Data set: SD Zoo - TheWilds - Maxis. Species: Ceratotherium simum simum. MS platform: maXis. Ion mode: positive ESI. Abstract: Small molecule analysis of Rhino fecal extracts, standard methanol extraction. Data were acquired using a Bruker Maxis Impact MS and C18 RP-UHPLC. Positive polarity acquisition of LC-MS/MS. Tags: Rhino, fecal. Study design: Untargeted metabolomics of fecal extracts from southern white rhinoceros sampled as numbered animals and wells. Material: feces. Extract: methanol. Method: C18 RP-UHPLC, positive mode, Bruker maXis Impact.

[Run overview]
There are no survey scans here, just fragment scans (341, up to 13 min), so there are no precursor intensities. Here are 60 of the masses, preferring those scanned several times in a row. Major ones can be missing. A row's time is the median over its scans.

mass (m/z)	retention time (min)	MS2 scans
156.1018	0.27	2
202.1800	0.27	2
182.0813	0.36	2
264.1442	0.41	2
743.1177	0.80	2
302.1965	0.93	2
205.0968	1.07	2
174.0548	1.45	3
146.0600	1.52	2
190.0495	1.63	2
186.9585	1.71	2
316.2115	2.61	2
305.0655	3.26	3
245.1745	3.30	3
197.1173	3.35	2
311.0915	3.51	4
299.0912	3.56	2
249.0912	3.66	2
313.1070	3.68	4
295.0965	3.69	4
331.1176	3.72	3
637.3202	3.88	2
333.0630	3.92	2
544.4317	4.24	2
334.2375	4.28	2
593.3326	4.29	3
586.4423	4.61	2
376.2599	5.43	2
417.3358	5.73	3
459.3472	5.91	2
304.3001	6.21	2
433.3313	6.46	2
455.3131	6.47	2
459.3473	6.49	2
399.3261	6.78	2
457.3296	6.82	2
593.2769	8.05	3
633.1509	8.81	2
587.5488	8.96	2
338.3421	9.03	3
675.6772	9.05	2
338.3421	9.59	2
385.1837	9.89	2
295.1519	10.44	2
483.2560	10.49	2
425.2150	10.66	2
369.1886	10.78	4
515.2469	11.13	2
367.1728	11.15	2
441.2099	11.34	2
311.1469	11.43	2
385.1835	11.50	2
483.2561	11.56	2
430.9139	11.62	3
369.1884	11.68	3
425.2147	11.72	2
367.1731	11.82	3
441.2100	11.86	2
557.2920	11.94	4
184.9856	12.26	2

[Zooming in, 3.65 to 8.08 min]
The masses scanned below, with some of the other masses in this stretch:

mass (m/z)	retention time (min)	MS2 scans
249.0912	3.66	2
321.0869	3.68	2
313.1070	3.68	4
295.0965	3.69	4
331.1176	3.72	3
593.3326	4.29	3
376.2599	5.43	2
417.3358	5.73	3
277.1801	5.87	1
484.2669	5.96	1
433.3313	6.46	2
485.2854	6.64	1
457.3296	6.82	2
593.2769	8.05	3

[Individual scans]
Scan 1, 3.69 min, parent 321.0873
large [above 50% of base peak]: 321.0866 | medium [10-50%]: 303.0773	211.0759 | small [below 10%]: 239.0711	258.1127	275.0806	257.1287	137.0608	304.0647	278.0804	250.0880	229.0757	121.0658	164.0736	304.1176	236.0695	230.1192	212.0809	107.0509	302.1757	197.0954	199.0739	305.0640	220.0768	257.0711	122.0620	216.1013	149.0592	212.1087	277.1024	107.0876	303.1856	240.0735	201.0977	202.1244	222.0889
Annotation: Ion C18H13N2O4+, likely [M+H]+ of C18H12N2O4; structure open.
Peaks: 321.0866: C18H13N2O4+ precursor; 303.0773: C18H11N2O3+ (H2O lost); 278.0804: C17H12NO3+ (HNCO lost); 275.0806: C17H11N2O2+ (CH2O2 lost); 257.0711: C17H9N2O+ (CH2O2 + H2O lost); 239.0711: C15H11O3+ (C3H2N2O lost); 236.0695: C15H10NO2+ (C3H3NO2 lost); 229.0757: C16H9N2+ (C2H4O4 lost); 220.0768: C15H10NO+ (C3H3NO3 lost); 211.0759: C14H11O2+ (C4H2N2O2 lost)

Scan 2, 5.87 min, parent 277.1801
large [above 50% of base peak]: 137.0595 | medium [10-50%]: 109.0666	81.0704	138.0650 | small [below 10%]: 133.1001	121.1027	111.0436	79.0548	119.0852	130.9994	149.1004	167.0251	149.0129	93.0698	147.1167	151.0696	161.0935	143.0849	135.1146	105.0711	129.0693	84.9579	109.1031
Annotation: The ion is C17H25O3+. Another ion of the same compound would help confirm this.
Peaks: 137.0595: C8H9O2+ (C9H16O lost); 119.0852: C9H11+ (C8H14O3 lost); 111.0436: C6H7O2+ (C11H18O lost); 81.0704: C6H9+ (C11H16O3 lost); 79.0548: C6H7+ (C11H18O3 lost)

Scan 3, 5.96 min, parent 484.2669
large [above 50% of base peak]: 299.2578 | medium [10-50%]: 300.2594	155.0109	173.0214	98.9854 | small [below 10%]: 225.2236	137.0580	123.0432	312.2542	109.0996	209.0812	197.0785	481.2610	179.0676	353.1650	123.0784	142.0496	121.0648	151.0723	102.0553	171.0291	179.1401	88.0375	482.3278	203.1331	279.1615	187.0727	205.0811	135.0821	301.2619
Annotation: The ion is C21H43NO9P+.
Peaks: 312.2542: C18H34NO3+ (C3H9O6P lost); 299.2578: C18H35O3+ (C3H8NO6P lost); 209.0812: C11H13O4+; 187.0727: C5H16O5P+; 173.0214: C3H10O6P+; 171.0291: C7H7O5+; 155.0109: C3H8O5P+; 142.0496: C6H8NO3+; 121.0648: C8H9O+; 102.0553: C4H8NO2+

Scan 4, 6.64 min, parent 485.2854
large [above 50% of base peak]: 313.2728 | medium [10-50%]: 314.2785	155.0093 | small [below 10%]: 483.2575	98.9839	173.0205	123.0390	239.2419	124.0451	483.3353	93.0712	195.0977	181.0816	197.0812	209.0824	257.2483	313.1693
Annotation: LPG 16:0, C22H45O9P, [M+H]+ (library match). The spectrum gives chain length, not branching or attachment site.
Peaks: 313.2728: C19H37O3+ (C3H9O6P lost); 257.2483: C16H33O2+; 173.0205: C3H10O6P+

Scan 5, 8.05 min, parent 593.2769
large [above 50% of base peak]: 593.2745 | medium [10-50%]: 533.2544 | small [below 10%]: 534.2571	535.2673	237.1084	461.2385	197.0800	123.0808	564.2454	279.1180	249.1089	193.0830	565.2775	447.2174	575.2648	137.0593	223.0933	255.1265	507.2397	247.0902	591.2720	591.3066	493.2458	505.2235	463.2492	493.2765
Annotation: Best formula C28H33FN10O4 as [M+H]+; not identified further.
Peaks: 575.2648: C28H32FN10O3+ (H2O lost); 565.2775: C27H34FN10O3+ (CO lost); 564.2454: C27H31FN9O4+ (CH3N lost); 535.2673: C26H32FN10O2+ (C2H2O2 lost); 533.2544: C26H30FN10O2+ (C2H4O2 lost); 507.2397: C24H28FN10O2+ (C4H6O2 lost); 493.2765: C24H33N10O2+ (C4HFO2 lost); 447.2174: C22H24FN10+ (C6H10O4 lost); 223.0933: C8H11N6O2+; 193.0830: C7H9N6O+; 137.0593: C8H9O2+

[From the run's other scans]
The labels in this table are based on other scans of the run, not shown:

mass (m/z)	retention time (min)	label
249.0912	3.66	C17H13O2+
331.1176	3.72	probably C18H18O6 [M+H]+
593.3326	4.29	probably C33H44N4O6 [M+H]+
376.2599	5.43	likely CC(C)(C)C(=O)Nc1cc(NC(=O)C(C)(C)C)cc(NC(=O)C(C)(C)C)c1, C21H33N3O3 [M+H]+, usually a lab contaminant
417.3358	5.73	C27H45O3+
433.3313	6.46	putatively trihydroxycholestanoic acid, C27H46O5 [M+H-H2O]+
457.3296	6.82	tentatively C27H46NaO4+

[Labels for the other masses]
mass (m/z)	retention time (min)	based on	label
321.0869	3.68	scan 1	probably C18H12N2O4 [M+H]+
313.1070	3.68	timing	probably [M+H-H2O]+ of the molecule that gives 331.1176 (C18H18O6)
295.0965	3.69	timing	probably [M+H-2H2O]+ of the molecule that gives 331.1176 (C18H18O6)
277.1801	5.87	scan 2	probably C17H25O3+
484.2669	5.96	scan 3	C21H43NO9P+
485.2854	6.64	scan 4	putatively LPG 16:0, C22H45O9P [M+H]+
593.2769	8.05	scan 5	probably C28H33FN10O4 [M+H]+

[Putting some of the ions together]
- At 3.72 min, 3 masses probably come from one molecule, C18H18O6: 331.1176 [M+H]+, 313.1070 [M+H-H2O]+ and 295.0965 [M+H-2H2O]+.